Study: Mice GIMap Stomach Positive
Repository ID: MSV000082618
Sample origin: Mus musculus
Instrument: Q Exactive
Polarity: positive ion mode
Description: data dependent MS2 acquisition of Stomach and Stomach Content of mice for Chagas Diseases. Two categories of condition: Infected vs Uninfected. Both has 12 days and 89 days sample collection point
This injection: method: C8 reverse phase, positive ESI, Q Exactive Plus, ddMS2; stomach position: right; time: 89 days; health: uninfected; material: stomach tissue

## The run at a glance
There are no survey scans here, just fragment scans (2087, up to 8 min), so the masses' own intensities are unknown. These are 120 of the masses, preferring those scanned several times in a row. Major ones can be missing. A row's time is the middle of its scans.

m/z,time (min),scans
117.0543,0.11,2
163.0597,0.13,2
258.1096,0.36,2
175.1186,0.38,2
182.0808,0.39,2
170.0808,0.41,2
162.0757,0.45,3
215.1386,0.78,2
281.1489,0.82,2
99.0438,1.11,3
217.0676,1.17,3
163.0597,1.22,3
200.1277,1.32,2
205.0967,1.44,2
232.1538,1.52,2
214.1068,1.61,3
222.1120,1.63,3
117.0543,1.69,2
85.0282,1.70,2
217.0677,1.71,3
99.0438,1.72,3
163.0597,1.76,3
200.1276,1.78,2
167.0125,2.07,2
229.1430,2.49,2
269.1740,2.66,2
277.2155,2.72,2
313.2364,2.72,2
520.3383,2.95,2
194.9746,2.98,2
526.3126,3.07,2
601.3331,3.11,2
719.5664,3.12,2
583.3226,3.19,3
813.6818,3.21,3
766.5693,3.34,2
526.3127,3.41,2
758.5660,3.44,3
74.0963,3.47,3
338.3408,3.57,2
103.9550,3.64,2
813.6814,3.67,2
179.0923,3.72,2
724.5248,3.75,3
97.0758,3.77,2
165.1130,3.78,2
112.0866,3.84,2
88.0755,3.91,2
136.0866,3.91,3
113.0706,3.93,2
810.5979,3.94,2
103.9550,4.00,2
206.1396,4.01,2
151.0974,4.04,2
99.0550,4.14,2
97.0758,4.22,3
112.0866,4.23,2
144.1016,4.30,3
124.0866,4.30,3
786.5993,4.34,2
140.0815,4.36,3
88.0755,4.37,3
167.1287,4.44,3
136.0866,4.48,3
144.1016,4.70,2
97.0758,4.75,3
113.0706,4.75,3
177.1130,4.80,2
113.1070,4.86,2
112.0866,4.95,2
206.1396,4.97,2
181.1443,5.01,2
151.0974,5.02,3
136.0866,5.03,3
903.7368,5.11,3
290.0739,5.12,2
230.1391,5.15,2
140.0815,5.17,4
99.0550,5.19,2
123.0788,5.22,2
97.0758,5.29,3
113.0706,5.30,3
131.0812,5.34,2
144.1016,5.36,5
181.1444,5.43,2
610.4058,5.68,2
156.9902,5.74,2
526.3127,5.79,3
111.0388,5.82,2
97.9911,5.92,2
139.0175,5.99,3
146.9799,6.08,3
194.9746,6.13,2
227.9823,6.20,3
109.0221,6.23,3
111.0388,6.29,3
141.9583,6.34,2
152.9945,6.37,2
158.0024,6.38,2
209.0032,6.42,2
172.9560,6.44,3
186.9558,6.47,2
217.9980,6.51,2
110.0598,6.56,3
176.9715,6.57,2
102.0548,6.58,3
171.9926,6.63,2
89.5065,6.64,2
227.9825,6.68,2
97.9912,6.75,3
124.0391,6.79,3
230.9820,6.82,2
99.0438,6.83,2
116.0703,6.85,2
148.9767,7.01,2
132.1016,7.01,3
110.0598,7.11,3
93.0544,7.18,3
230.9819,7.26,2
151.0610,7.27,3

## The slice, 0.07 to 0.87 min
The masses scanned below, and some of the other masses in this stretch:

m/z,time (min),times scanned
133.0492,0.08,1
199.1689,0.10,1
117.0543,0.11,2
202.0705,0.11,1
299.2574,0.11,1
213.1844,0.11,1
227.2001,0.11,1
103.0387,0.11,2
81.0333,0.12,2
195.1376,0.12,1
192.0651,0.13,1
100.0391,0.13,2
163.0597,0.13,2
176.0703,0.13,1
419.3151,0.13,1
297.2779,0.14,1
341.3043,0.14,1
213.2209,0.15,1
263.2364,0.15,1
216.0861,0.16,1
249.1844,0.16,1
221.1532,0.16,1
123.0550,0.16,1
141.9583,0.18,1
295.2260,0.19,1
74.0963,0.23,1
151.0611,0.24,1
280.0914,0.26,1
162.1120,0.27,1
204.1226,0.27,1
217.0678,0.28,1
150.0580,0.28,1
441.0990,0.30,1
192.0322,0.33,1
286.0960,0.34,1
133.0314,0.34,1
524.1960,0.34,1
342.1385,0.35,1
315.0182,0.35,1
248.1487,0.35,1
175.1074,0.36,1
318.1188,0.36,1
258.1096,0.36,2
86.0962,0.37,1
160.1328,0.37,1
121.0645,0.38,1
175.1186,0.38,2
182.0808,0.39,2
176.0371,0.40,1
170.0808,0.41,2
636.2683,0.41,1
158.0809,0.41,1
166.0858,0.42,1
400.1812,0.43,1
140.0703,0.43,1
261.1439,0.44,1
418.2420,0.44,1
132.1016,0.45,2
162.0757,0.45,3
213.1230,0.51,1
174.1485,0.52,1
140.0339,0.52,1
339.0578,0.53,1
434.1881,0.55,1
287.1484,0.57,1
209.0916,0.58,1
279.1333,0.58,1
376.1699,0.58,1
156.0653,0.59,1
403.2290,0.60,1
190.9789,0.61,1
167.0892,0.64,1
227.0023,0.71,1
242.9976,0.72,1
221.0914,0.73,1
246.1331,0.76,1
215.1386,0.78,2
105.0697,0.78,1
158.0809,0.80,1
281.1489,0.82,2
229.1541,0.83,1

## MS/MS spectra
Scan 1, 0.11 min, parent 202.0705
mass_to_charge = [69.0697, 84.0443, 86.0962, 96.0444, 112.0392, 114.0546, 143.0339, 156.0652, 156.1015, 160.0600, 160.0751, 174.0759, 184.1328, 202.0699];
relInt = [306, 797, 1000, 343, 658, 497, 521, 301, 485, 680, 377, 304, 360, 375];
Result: Ion formula C8H12NO5+; adduct and structure open. (p = 1.00).
Assigned peaks:
  69.0697 C5H9+ loss of C3H3NO5
  84.0443 C4H6NO+ loss of C4H6O4
  86.0962 C5H12N+ loss of C3O5
  96.0444 C5H6NO+ loss of C3H6O4
  112.0392 C5H6NO2+ loss of C3H6O3
  114.0546 C5H8NO2+ loss of C3H4O3
  143.0339 C6H7O4+ loss of C2H5NO
  156.0652 C7H10NO3+ loss of CH2O2
  160.0600 C6H10NO4+ loss of C2H2O
  174.0759 C7H12NO4+ loss of CO
  202.0699 precursor
Ranked candidates:
  CC(=O)NC1C(=O)OC(CO)C(O)C1O as [M+H-H2O]+, p=0.28
  CC(=O)NC1C2OCC(O2)C2OC12O as [M+H]+, p=0.11
  N-acetyl-glucosaminic acid, CC(=O)NC(C(=O)O)C(O)C(O)C(O)CO as [M+H-2H2O]+, p=0.05
  CC(=O)NC(C=O)C(O)C(=O)C(O)CO as [M+H-H2O]+ (in silico), p=0.03
  none of these, p=0.53

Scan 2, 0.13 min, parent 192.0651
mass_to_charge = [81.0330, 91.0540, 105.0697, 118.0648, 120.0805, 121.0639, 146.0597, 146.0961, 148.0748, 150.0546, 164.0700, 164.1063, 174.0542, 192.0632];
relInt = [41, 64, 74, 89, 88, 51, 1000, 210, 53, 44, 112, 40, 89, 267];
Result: Likely formula C10H9NO3 ([M+H]+, ion C10H10NO3+). (p = 0.83).
Assigned peaks:
  81.0330 C5H5O+ loss of C5H5NO2
  91.0540 C7H7+ loss of C3H3NO3
  105.0697 C8H9+ loss of C2HNO3
  118.0648 C8H8N+ loss of C2H2O3
  120.0805 C8H10N+ loss of C2O3
  121.0639 C8H9O+ loss of C2HNO2
  146.0597 C9H8NO+ loss of CH2O2
  148.0748 C9H10NO+ loss of CO2
  150.0546 C8H8NO2+ loss of C2H2O
  164.0700 C9H10NO2+ loss of CO
  174.0542 C10H8NO2+ loss of H2O
  192.0632 precursor
Ranked candidates for C10H9NO3 [M+H]+:
  (2-oxo-2,3-dihydro-1H-indol-3-yl)acetic acid, O=C(O)CC1C(O)=Nc2ccccc21, p=0.47
  5-hydroxyindole-3-acetic acid, O=C(O)Cc1c[nH]c2ccc(O)cc12, p=0.10
  none of these, p=0.43

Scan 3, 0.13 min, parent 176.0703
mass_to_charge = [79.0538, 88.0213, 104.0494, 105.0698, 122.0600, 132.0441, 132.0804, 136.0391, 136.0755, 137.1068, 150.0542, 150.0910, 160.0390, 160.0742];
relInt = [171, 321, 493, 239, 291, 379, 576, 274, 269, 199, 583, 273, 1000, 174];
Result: Ion formula C10H10NO2+; adduct and structure open. (p = 0.99).
Assigned peaks:
  79.0538 C6H7+ loss of C4H3NO2
  104.0494 C7H6N+ loss of C3H4O2
  105.0698 C8H9+ loss of C2HNO2
  122.0600 C7H8NO+ loss of C3H2O
  132.0441 C8H6NO+ loss of C2H4O
  132.0804 C9H10N+ loss of CO2
  136.0391 C7H6NO2+ loss of C3H4
  150.0542 C8H8NO2+ loss of C2H2
  160.0390 C9H6NO2+ loss of CH4

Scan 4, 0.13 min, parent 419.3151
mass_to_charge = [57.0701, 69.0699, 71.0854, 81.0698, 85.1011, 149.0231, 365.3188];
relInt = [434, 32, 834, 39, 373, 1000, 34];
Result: Ion formula C26H43O4+; adduct and structure open. (p = 1.00). Likely class: Benzene and substituted derivatives.
Assigned peaks:
  57.0701 C4H9+
  71.0854 C5H11+
  85.1011 C6H13+
  149.0231 C8H5O3+

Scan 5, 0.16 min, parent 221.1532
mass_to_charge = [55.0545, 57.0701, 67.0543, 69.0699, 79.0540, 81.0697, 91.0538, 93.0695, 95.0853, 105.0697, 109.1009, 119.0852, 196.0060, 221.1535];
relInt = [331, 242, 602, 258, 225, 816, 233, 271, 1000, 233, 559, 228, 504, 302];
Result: Ion formula C14H21O2+; adduct and structure open. (p = 1.00).
Assigned peaks:
  55.0545 C4H7+ loss of C10H14O2
  57.0701 C4H9+ loss of C10H12O2
  67.0543 C5H7+ loss of C9H14O2
  69.0699 C5H9+ loss of C9H12O2
  79.0540 C6H7+ loss of C8H14O2
  81.0697 C6H9+ loss of C8H12O2
  91.0538 C7H7+ loss of C7H14O2
  93.0695 C7H9+ loss of C7H12O2
  95.0853 C7H11+ loss of C7H10O2
  105.0697 C8H9+ loss of C6H12O2
  109.1009 C8H13+ loss of C6H8O2
  119.0852 C9H11+ loss of C5H10O2
  221.1535 precursor

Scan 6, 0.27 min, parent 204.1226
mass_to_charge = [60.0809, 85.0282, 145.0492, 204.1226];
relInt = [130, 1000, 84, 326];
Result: Ion formula C9H18NO4+; adduct and structure open. (p = 1.00). Likely class: Carboxylic acids and derivatives.
Assigned peaks:
  60.0809 C3H10N+ loss of C6H8O4
  85.0282 C4H5O2+ loss of C5H13NO2
  145.0492 C6H9O4+ loss of C3H9N
  204.1226 precursor

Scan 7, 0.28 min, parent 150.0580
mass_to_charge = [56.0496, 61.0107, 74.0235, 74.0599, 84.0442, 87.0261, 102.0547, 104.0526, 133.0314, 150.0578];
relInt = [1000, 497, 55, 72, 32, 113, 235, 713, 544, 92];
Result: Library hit: Methionine; C5H11NO2S; [M+H]+; CSCCC(N)C(=O)O. No standard was run, so an isomer is possible.
Assigned peaks:
  56.0496 C3H6N+ loss of C2H6O2S
  61.0107 C2H5S+ loss of C3H7NO2
  74.0235 C2H4NO2+ loss of C3H8S
  74.0599 C3H8NO+ loss of C2H4OS
  84.0442 C4H6NO+
  87.0261 C4H7S+ loss of CH5NO2
  102.0547 C4H8NO2+ loss of CH4S
  104.0526 C4H10NS+ loss of CH2O2
  133.0314 C5H9O2S+ loss of NH3
  150.0578 precursor

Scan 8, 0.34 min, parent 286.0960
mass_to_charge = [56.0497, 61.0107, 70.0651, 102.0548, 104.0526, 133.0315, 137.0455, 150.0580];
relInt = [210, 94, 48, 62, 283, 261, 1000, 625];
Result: Candidate ion formulas, none certain: C10H16N5O3S+ 0.73. If right, neutral C10H15N5O3S, [M+H]+. Assuming C10H16N5O3S+: peaks explained: 150.0580 C5H12NO2S+, 137.0455 C5H5N4O+, 133.0315 C5H9O2S+, 104.0526 C4H10NS+, 102.0548 C4H8NO2+, 70.0651 C4H8N+, 61.0107 C2H5S+, 56.0497 C3H6N+. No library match.

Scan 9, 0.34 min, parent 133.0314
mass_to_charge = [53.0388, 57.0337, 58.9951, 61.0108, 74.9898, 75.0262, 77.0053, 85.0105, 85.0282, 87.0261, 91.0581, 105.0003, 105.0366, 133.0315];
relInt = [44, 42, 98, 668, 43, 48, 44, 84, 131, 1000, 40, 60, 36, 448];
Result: Comes out with scan 7, and the two masses fit one molecule, C5H11NO2S, as [M+H]+ there and [M+H-NH3]+ here. The ion is then C5H9O2S+.
Assigned peaks:
  53.0388 C4H5+ loss of CH4O2S
  57.0337 C3H5O+ loss of C2H4OS
  58.9951 C2H3S+ loss of C3H6O2
  61.0108 C2H5S+ loss of C3H4O2
  74.9898 C2H3OS+ loss of C3H6O
  75.0262 C3H7S+ loss of C2H2O2
  77.0053 C2H5OS+ loss of C3H4O
  85.0105 C4H5S+ loss of CH4O2
  85.0282 C4H5O2+ loss of CH4S
  87.0261 C4H7S+ loss of CH2O2
  105.0003 C3H5O2S+ loss of C2H4
  133.0315 precursor
Ranked candidates for C5H8O2S [M+H]+:
  3-methylsulfanyloxolan-2-one, CSC1CCOC1=O, p=0.42
  none of these, p=0.58

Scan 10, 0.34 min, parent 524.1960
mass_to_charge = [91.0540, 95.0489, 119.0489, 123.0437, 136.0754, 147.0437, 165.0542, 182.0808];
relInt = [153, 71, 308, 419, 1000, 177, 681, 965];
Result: The ion is best explained as C21H34NO14+.
Assigned peaks:
  91.0540 C7H7+
  95.0489 C6H7O+
  119.0489 C8H7O+
  123.0437 C7H7O2+
  147.0437 C9H7O2+
  165.0542 C9H9O3+
  182.0808 C9H12NO3+

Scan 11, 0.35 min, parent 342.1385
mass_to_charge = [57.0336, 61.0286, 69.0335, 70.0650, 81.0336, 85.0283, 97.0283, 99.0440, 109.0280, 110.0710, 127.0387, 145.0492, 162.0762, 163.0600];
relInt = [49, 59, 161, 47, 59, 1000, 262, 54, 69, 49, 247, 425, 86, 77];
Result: Likely formula C12H20O10 ([M+NH4]+, ion C12H24NO10+). (p = 0.95).
Assigned peaks:
  57.0336 C3H5O+
  61.0286 C2H5O2+
  69.0335 C4H5O+
  81.0336 C5H5O+
  85.0283 C4H5O2+
  97.0283 C5H5O2+
  99.0440 C5H7O2+
  109.0280 C6H5O2+
  127.0387 C6H7O3+
  145.0492 C6H9O4+ loss of C6H15NO6
  162.0762 C6H12NO4+ loss of C6H12O6
  163.0600 C6H11O5+ loss of C6H13NO5
Ranked candidates for C12H20O10 [M+NH4]+:
  bis-fructose 2',1:2,1'-dianhydride, OCC1OC2(COC3(CO2)OC(CO)C(O)C3O)C(O)C1O, p=0.11
  OCC1OC(O)C(O)C(O)C1OC1OC2COC(C2O)C1O, p=0.10
  OCC1OC2OCC3(OCC(O)C(O)C3O)OC2C(O)C1O, p=0.10
  OCC1OC2OC3C(OC(CO)C(O)C3O)OC2C(O)C1O, p=0.10
  OCC1OC2OCC3(OC(CO)C(O)C3O)OC2C(O)C1O, p=0.09
  none of these, p=0.50

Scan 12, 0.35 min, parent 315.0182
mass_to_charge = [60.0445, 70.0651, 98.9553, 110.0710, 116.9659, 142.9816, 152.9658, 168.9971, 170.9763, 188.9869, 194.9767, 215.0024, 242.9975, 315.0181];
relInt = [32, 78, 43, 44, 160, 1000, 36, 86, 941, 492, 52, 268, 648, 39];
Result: Likely inorganic or metal-containing ion. (p = 0.80)

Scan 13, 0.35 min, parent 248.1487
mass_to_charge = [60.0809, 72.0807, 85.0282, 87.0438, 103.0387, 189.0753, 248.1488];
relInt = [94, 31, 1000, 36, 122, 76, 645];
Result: C11H21NO5, seen as [M+H]+: CAR 4:0;O.
Assigned peaks:
  60.0809 C3H10N+ loss of C8H12O5
  85.0282 C4H5O2+ loss of C7H17NO3
  103.0387 C4H7O3+ loss of C7H15NO2
  189.0753 C8H13O5+ loss of C3H9N
  248.1488 precursor

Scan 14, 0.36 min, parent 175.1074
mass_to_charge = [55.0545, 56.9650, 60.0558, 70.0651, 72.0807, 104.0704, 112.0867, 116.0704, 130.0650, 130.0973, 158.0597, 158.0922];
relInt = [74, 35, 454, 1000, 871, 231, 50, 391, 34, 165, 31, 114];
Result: Likely formula C7H14N2O3 ([M+H]+, ion C7H15N2O3+). (p = 0.80). Likely class: Carboxylic acids and derivatives.
Assigned peaks:
  55.0545 C4H7+ loss of C3H8N2O3
  70.0651 C4H8N+ loss of C3H7NO3
  72.0807 C4H10N+ loss of C3H5NO3
  104.0704 C4H10NO2+ loss of C3H5NO
  116.0704 C5H10NO2+ loss of C2H5NO

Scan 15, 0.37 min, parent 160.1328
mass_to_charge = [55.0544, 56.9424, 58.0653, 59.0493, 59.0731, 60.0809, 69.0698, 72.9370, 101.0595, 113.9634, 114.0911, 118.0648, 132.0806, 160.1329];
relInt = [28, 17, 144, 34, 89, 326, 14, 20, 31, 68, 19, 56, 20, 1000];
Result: Ion formula C8H18NO2+; adduct and structure open. (p = 0.99).
Assigned peaks:
  55.0544 C4H7+ loss of C4H11NO2
  58.0653 C3H8N+ loss of C5H10O2
  59.0493 C3H7O+ loss of C5H11NO
  60.0809 C3H10N+ loss of C5H8O2
  69.0698 C5H9+ loss of C3H9NO2
  101.0595 C5H9O2+ loss of C3H9N
  114.0911 C6H12NO+ loss of C2H6O
  160.1329 precursor

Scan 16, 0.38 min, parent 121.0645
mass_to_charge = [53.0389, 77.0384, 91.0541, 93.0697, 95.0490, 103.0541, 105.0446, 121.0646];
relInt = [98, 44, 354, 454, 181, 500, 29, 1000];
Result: Ion formula C8H9O+; adduct and structure open. (p = 1.00).
Assigned peaks:
  53.0389 C4H5+ loss of C4H4O
  77.0384 C6H5+ loss of C2H4O
  91.0541 C7H7+ loss of CH2O
  93.0697 C7H9+ loss of CO
  95.0490 C6H7O+ loss of C2H2
  103.0541 C8H7+ loss of H2O
  121.0646 precursor

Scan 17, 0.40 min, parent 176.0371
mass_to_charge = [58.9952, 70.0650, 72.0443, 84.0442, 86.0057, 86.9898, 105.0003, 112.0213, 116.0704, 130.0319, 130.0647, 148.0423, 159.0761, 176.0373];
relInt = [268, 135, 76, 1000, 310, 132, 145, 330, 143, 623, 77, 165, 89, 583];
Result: Ion formula C6H10NO3S+; adduct and structure open. (p = 0.99). Likely class: Carboxylic acids and derivatives.
Assigned peaks:
  58.9952 C2H3S+ loss of C4H7NO3
  70.0650 C4H8N+ loss of C2H2O3S
  72.0443 C3H6NO+ loss of C3H4O2S
  84.0442 C4H6NO+ loss of C2H4O2S
  86.0057 C3H4NS+ loss of C3H6O3
  86.9898 C3H3OS+ loss of C3H7NO2
  105.0003 C3H5O2S+ loss of C3H5NO
  112.0213 C5H6NS+ loss of CH2O2 + H2O
  116.0704 C5H10NO2+ loss of COS
  130.0319 C5H8NOS+ loss of CH2O2
  148.0423 C5H10NO2S+ loss of CO
  176.0373 precursor
Ranked candidates:
  2-acetyl-1,3-thiazolidine-4-carboxylic acid, CC(=O)C1NC(C(=O)O)CS1 as [M+H]+, p=0.13
  Lactoylcysteine, CC(O)C(=O)NC(CS)C(=O)O as [M+H-H2O]+, p=0.03
  none of these, p=0.84

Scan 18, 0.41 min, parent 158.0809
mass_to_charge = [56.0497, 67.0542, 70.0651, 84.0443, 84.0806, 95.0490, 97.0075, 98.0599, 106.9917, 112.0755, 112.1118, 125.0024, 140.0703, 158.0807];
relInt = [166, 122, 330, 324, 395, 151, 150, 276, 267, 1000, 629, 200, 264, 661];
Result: Ion formula C7H12NO3+; adduct and structure open. (p = 1.00).
Assigned peaks:
  56.0497 C3H6N+ loss of C4H6O3
  67.0542 C5H7+ loss of C2H5NO3
  70.0651 C4H8N+ loss of C3H4O3
  84.0443 C4H6NO+ loss of C3H6O2
  84.0806 C5H10N+ loss of C2H2O3
  95.0490 C6H7O+ loss of CH5NO2
  98.0599 C5H8NO+ loss of C2H4O2
  112.0755 C6H10NO+ loss of CH2O2
  140.0703 C7H10NO2+ loss of H2O
  158.0807 precursor

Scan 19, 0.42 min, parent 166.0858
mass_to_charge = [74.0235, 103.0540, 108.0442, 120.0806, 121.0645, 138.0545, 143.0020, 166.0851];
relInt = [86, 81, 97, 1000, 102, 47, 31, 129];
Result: Likely formula C9H11NO2 ([M+H]+, ion C9H12NO2+). (p = 0.96).
Assigned peaks:
  74.0235 C2H4NO2+ loss of C7H8
  103.0540 C8H7+ loss of CH5NO2
  108.0442 C6H6NO+ loss of C3H6O
  120.0806 C8H10N+ loss of CH2O2
  121.0645 C8H9O+ loss of CH3NO
  138.0545 C7H8NO2+ loss of C2H4
  166.0851 precursor
Ranked candidates for C9H11NO2 [M+H]+:
  Phenylalanine, NC(Cc1ccccc1)C(=O)O, p=0.30
  none of these, p=0.70

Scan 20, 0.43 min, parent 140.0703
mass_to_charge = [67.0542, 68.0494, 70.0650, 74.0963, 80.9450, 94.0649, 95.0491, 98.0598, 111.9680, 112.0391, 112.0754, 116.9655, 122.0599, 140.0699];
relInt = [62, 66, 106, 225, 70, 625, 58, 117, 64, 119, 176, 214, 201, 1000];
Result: Ion formula C7H10NO2+; adduct and structure open. (p = 0.99).
Assigned peaks:
  67.0542 C5H7+ loss of C2H3NO2
  68.0494 C4H6N+ loss of C3H4O2
  70.0650 C4H8N+ loss of C3H2O2
  94.0649 C6H8N+ loss of CH2O2
  95.0491 C6H7O+ loss of CH3NO
  98.0598 C5H8NO+ loss of C2H2O
  112.0391 C5H6NO2+ loss of C2H4
  112.0754 C6H10NO+ loss of CO
  122.0599 C7H8NO+ loss of H2O
  140.0699 precursor

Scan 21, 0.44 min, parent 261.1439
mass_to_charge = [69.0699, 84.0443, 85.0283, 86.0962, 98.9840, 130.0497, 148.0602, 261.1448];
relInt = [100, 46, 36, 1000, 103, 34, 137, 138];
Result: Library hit: Leu-Glu; C11H20N2O5; [M+H]+; CC(C)CC(N)C(=O)NC(CCC(=O)O)C(=O)O. Regioisomers cannot be ruled out by MS2. (Organic acids and derivatives > Carboxylic acids and derivatives).
Assigned peaks:
  69.0699 C5H9+ loss of C6H12N2O5
  84.0443 C4H6NO+ loss of C7H15NO4
  85.0283 C4H5O2+ loss of C7H16N2O3
  86.0962 C5H12N+ loss of C6H9NO5
  130.0497 C5H8NO3+ loss of C6H13NO2
  148.0602 C5H10NO4+ loss of C6H11NO
  261.1448 precursor

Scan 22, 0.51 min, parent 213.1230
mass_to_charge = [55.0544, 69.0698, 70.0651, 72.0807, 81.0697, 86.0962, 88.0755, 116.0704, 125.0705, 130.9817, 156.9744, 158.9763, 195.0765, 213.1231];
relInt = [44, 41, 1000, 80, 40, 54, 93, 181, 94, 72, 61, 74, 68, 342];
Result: Likely formula C10H16N2O3 ([M+H]+, ion C10H17N2O3+). (p = 0.75). Likely class: Carboxylic acids and derivatives. A better scan would help confirm this.
Assigned peaks:
  55.0544 C4H7+ loss of C6H10N2O3
  69.0698 C5H9+ loss of C5H8N2O3
  70.0651 C4H8N+ loss of C6H9NO3
  72.0807 C4H10N+ loss of C6H7NO3
  86.0962 C5H12N+ loss of C5H5NO3
  88.0755 C4H10NO+ loss of C6H7NO2
  116.0704 C5H10NO2+ loss of C5H7NO
  125.0705 C6H9N2O+ loss of C4H8O2
  213.1231 precursor
Ranked candidates for C10H16N2O3 [M+H]+:
  Pro-Pro, O=C(O)C1CCCN1C(=O)C1CCCN1, p=0.08
  1-(2-aminopent-4-enoyl)pyrrolidine-2-carboxylic acid, C=CCC(N)C(=O)N1CCCC1C(=O)O, p=0.03
  none of these, p=0.89

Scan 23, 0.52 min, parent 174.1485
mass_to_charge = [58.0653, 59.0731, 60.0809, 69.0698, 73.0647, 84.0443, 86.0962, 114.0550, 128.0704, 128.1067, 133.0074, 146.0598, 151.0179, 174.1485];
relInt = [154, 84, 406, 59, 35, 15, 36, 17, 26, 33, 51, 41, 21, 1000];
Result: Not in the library, but it fragments like Valine betaine (CC(C)C(C(=O)[O-])[N+](C)(C)C) offset by +14.0157 = +CH2. (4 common, 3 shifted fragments) That gives C9H19NO2 ([M+H]+). The link is tentative.
Assigned peaks:
  58.0653 C3H8N+ loss of C6H12O2
  60.0809 C3H10N+ loss of C6H10O2
  69.0698 C5H9+ loss of C4H11NO2
  73.0647 C4H9O+ loss of C5H11NO
  86.0962 C5H12N+ loss of C4H8O2
  174.1485 precursor

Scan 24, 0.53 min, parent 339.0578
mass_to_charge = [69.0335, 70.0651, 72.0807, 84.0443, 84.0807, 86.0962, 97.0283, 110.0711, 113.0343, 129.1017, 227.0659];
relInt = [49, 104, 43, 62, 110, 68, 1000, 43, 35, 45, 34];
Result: Likely formula C10H15N2O9P ([M+H]+, ion C10H16N2O9P+). (p = 0.91). Likely class: Pyrimidine nucleotides.
Assigned peaks:
  69.0335 C4H5O+
  70.0651 C4H8N+
  72.0807 C4H10N+
  84.0443 C4H6NO+
  84.0807 C5H10N+
  86.0962 C5H12N+
  97.0283 C5H5O2+
  129.1017 C6H13N2O+
Ranked candidates for C10H15N2O9P [M+H]+:
  COP(=O)(O)OCC1OC(n2ccc(=O)[nH]c2=O)C(O)C1O, p=0.49
  none of these, p=0.51

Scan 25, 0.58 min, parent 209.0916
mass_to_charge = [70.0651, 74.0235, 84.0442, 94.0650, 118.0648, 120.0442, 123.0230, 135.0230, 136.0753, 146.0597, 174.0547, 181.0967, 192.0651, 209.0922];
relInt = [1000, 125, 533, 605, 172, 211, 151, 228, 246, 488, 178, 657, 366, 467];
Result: Kynurenine, Nc1ccccc1C(=O)CC(N)C(=O)O; C10H12N2O3, [M+H]+. No standard was run. (p = 1.00).
Assigned peaks:
  70.0651 C4H8N+ loss of C6H5NO3
  74.0235 C2H4NO2+ loss of C8H9NO
  84.0442 C4H6NO+ loss of C6H7NO2
  94.0650 C6H8N+ loss of C4H5NO3
  118.0648 C8H8N+ loss of C2H5NO3
  120.0442 C7H6NO+ loss of C3H7NO2
  136.0753 C8H10NO+ loss of C2H3NO2
  146.0597 C9H8NO+ loss of CH5NO2
  174.0547 C10H8NO2+ loss of H2O + NH3
  181.0967 C9H13N2O2+ loss of CO
  192.0651 C10H10NO3+ loss of NH3
  209.0922 precursor
Ranked candidates for C10H12N2O3 [M+H]+:
  Kynurenine, Nc1ccccc1C(=O)CC(N)C(=O)O, p=1.00
  none of these, p=0.00

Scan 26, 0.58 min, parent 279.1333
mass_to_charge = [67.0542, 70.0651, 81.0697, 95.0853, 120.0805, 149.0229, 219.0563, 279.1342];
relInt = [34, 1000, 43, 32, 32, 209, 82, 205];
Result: Likely formula C14H18N2O4 ([M+H]+, ion C14H19N2O4+). (p = 0.97). Likely class: Carboxylic acids and derivatives.
Assigned peaks:
  70.0651 C4H8N+
  81.0697 C6H9+ loss of C8H10N2O4
  149.0229 C8H5O3+ loss of C6H14N2O
  279.1342 precursor
Ranked candidates for C14H18N2O4 [M+H]+:
  prolyltyrosine, O=C(O)C(Cc1ccc(O)cc1)NC(=O)C1CCCN1, p=0.49
  O=CN(C1CCCN1)C(Cc1ccc(O)cc1)C(=O)O, p=0.03
  none of these, p=0.48

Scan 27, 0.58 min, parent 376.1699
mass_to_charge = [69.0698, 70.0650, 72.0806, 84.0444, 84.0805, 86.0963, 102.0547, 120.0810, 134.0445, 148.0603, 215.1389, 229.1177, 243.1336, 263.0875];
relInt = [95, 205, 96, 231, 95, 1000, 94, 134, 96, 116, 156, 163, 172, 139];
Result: [M+H]+ of C15H25N3O8; a weak lead is Ile-Glu-Asp, CCC(C)C(N)C(=O)NC(CCC(=O)O)C(=O)NC(CC(=O)O)C(=O)O or something close to it. (p = 0.52). Likely class: Polypeptides.
Assigned peaks:
  69.0698 C5H9+
  70.0650 C4H8N+
  72.0806 C4H10N+
  84.0444 C4H6NO+
  84.0805 C5H10N+
  86.0963 C5H12N+
  102.0547 C4H8NO2+
  120.0810 C8H10N+
  134.0445 C4H8NO4+
  148.0603 C5H10NO4+
  215.1389 C10H19N2O3+ loss of C5H7NO5
  229.1177 C10H17N2O4+ loss of C5H9NO4
  243.1336 C11H19N2O4+ loss of C4H7NO4
  263.0875 C9H15N2O7+ loss of C6H11NO
Ranked candidates for C15H25N3O8 [M+H]+:
  Ile-Glu-Asp, CCC(C)C(N)C(=O)NC(CCC(=O)O)C(=O)NC(CC(=O)O)C(=O)O, p=0.33
  Leu-Glu-Asp, CC(C)CC(N)C(=O)NC(CCC(=O)O)C(=O)NC(CC(=O)O)C(=O)O, p=0.05
  none of these, p=0.62

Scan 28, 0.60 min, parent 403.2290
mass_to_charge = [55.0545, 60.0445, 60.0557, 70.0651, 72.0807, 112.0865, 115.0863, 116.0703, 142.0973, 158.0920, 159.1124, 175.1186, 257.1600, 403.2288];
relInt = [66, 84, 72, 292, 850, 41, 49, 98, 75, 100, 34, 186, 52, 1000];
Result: Likely formula C16H30N6O6 ([M+H]+, ion C16H31N6O6+). (p = 0.99). Likely class: Polypeptides.
Assigned peaks:
  55.0545 C4H7+
  60.0445 C2H6NO+
  70.0651 C4H8N+
  72.0807 C4H10N+
  112.0865 C5H10N3+
  115.0863 C5H11N2O+
  116.0703 C5H10NO2+
  142.0973 C6H12N3O+
  158.0920 C6H12N3O2+
  159.1124 C7H15N2O2+
  175.1186 C6H15N4O2+
  257.1600 C11H21N4O3+ loss of C5H10N2O3
  403.2288 precursor

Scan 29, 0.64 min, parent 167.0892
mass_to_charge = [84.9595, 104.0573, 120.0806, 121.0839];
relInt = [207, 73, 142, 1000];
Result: Ion formula C9H12NO2+; adduct and structure open. The selected precursor is its M+1 isotope peak.

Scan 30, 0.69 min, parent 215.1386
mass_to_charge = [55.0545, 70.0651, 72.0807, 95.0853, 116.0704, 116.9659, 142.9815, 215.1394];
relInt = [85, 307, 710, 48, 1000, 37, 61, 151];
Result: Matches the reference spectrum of Valylproline. Formula C10H18N2O3, ion [M+H]+, structure CC(C)C(N)C(=O)N1CCCC1C(=O)O. Regioisomers cannot be ruled out by MS2.
Assigned peaks:
  55.0545 C4H7+ loss of C6H12N2O3
  70.0651 C4H8N+ pyrrolinium (proline/pyrrolidine immonium)
  72.0807 C4H10N+ valine immonium
  116.0704 C5H10NO2+ loss of C5H9NO
  215.1394 precursor

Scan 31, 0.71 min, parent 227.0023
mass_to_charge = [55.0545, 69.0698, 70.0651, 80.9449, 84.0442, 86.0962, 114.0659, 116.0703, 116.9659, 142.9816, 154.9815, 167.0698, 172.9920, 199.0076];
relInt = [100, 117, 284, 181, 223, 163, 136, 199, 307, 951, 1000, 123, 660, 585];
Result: Neutral losses: CO to 199.0076, C6H10O4 to 80.9449. No formula scored well. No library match.

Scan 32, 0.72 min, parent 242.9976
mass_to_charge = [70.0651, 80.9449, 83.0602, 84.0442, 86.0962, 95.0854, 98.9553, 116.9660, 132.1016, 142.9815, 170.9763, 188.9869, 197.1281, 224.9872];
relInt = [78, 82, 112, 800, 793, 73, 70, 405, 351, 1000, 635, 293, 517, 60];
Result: No formula scored well. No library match.

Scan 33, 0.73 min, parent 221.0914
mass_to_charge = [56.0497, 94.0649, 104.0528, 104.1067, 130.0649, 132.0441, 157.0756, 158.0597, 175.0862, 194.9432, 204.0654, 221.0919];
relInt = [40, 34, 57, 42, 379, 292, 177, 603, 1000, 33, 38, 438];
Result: Tentatively Oxindolylalanine, NC(CC1C(=O)Nc2ccccc21)C(=O)O (C11H12N2O3, [M+H]+). (p = 0.63).
Assigned peaks:
  56.0497 C3H6N+ loss of C8H7NO3
  130.0649 C9H8N+ loss of C2H5NO3
  132.0441 C8H6NO+ loss of C3H7NO2
  157.0756 C10H9N2+ loss of CH2O2 + H2O
  158.0597 C10H8NO+ loss of CH5NO2
  175.0862 C10H11N2O+ loss of CH2O2
  221.0919 precursor
Ranked candidates for C11H12N2O3 [M+H]+:
  Oxindolylalanine, NC(CC1C(=O)Nc2ccccc21)C(=O)O, p=0.63
  O=C(O)C1CC2c3ccccc3NOC2N1, p=0.04
  2-(3-amino-2-oxo-3,4-dihydro-1H-quinolin-4-yl)acetic acid, NC1C(=O)Nc2ccccc2C1CC(=O)O, p=0.04
  O=C(O)C1CC2(O)c3ccccc3NC2N1, p=0.03
  none of these, p=0.26

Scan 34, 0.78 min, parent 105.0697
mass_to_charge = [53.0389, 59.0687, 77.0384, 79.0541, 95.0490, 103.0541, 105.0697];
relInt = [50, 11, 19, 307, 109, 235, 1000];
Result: Ion formula C8H9+; adduct and structure open. (p = 1.00).
Assigned peaks:
  53.0389 C4H5+ loss of C4H4
  77.0384 C6H5+ loss of C2H4
  79.0541 C6H7+ loss of C2H2
  105.0697 precursor

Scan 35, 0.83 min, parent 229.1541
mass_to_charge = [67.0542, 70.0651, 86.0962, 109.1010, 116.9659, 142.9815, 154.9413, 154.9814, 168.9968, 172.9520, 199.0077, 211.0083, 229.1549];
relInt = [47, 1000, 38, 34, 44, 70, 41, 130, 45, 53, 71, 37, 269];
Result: Likely formula C11H20N2O3 ([M+H]+, ion C11H21N2O3+). (p = 0.92). Likely class: Carboxylic acids and derivatives.
Assigned peaks:
  67.0542 C5H7+ loss of C6H14N2O3
  70.0651 C4H8N+ loss of C7H13NO3
  229.1549 precursor

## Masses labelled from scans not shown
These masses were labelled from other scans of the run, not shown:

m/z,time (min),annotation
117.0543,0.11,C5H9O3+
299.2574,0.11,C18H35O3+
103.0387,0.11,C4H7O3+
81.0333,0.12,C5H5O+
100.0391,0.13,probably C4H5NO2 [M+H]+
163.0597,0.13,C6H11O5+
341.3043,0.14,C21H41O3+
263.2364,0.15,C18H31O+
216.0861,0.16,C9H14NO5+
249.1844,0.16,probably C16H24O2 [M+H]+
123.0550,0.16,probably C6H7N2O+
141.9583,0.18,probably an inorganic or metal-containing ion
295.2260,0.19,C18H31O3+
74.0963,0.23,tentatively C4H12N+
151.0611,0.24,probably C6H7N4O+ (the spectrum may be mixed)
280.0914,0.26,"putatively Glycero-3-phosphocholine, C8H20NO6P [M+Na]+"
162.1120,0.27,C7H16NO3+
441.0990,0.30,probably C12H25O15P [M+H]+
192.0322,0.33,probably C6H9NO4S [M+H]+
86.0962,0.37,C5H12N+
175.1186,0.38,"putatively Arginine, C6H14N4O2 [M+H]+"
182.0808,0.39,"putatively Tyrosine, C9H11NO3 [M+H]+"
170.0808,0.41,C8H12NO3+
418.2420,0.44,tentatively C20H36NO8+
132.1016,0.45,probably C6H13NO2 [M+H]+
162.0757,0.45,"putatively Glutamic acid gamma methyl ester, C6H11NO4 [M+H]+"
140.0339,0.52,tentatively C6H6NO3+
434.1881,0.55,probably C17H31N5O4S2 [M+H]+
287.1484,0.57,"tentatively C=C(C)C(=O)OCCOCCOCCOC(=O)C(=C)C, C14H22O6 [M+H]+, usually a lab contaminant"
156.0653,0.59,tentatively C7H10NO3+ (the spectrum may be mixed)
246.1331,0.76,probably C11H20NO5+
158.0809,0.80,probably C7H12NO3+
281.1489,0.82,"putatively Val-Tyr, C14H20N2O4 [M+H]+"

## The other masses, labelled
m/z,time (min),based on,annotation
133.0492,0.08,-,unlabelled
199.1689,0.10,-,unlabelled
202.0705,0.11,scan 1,C8H12NO5+
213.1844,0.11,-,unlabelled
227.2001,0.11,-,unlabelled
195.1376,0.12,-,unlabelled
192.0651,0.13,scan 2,probably C10H9NO3 [M+H]+
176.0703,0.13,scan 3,C10H10NO2+
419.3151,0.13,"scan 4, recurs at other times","C26H43O4+ (perhaps background, or a peak's tail)"
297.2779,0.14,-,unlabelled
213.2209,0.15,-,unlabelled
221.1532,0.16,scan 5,C14H21O2+
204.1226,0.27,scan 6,C9H18NO4+
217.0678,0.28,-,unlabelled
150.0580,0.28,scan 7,"putatively Methionine, C5H11NO2S [M+H]+"
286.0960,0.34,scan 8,unlabelled
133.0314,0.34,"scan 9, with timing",probably [M+H-NH3]+ of the molecule that gives 150.0580 (putatively Methionine)
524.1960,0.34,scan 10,C21H34NO14+
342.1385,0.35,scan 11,probably C12H20O10 [M+NH4]+
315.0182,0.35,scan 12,probably an inorganic or metal-containing ion
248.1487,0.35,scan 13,"putatively CAR 4:0;O, C11H21NO5 [M+H]+"
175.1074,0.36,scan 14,probably C7H14N2O3 [M+H]+
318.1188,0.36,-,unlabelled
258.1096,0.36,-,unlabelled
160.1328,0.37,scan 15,C8H18NO2+
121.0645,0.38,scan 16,C8H9O+
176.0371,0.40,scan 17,C6H10NO3S+
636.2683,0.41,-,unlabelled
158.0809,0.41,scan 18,C7H12NO3+
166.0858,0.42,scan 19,probably C9H11NO2 [M+H]+
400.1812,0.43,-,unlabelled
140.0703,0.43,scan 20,C7H10NO2+
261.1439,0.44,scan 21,"putatively Leu-Glu or an isomer, C11H20N2O5 [M+H]+"
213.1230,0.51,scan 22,probably C10H16N2O3 [M+H]+
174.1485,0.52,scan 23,probably C9H19NO2 [M+H]+
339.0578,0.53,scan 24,probably C10H15N2O9P [M+H]+
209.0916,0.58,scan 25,"Kynurenine, C10H12N2O3 [M+H]+"
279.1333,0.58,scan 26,probably C14H18N2O4 [M+H]+
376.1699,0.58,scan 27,"tentatively Ile-Glu-Asp or an isomer, C15H25N3O8 [M+H]+"
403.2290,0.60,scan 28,probably C16H30N6O6 [M+H]+
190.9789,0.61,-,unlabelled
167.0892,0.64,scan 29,perhaps an isotope peak of C9H12NO2+
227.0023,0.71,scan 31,unlabelled
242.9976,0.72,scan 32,unlabelled
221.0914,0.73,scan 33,"tentatively Oxindolylalanine, C11H12N2O3 [M+H]+"
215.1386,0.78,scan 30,"putatively Valylproline, C10H18N2O3 [M+H]+"
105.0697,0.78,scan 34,C8H9+
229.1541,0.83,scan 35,probably C11H20N2O3 [M+H]+

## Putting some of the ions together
- At 0.28 min, 2 masses probably come from one molecule, putatively Methionine (C5H11NO2S): 150.0580 [M+H]+ and 133.0314 [M+H-NH3]+.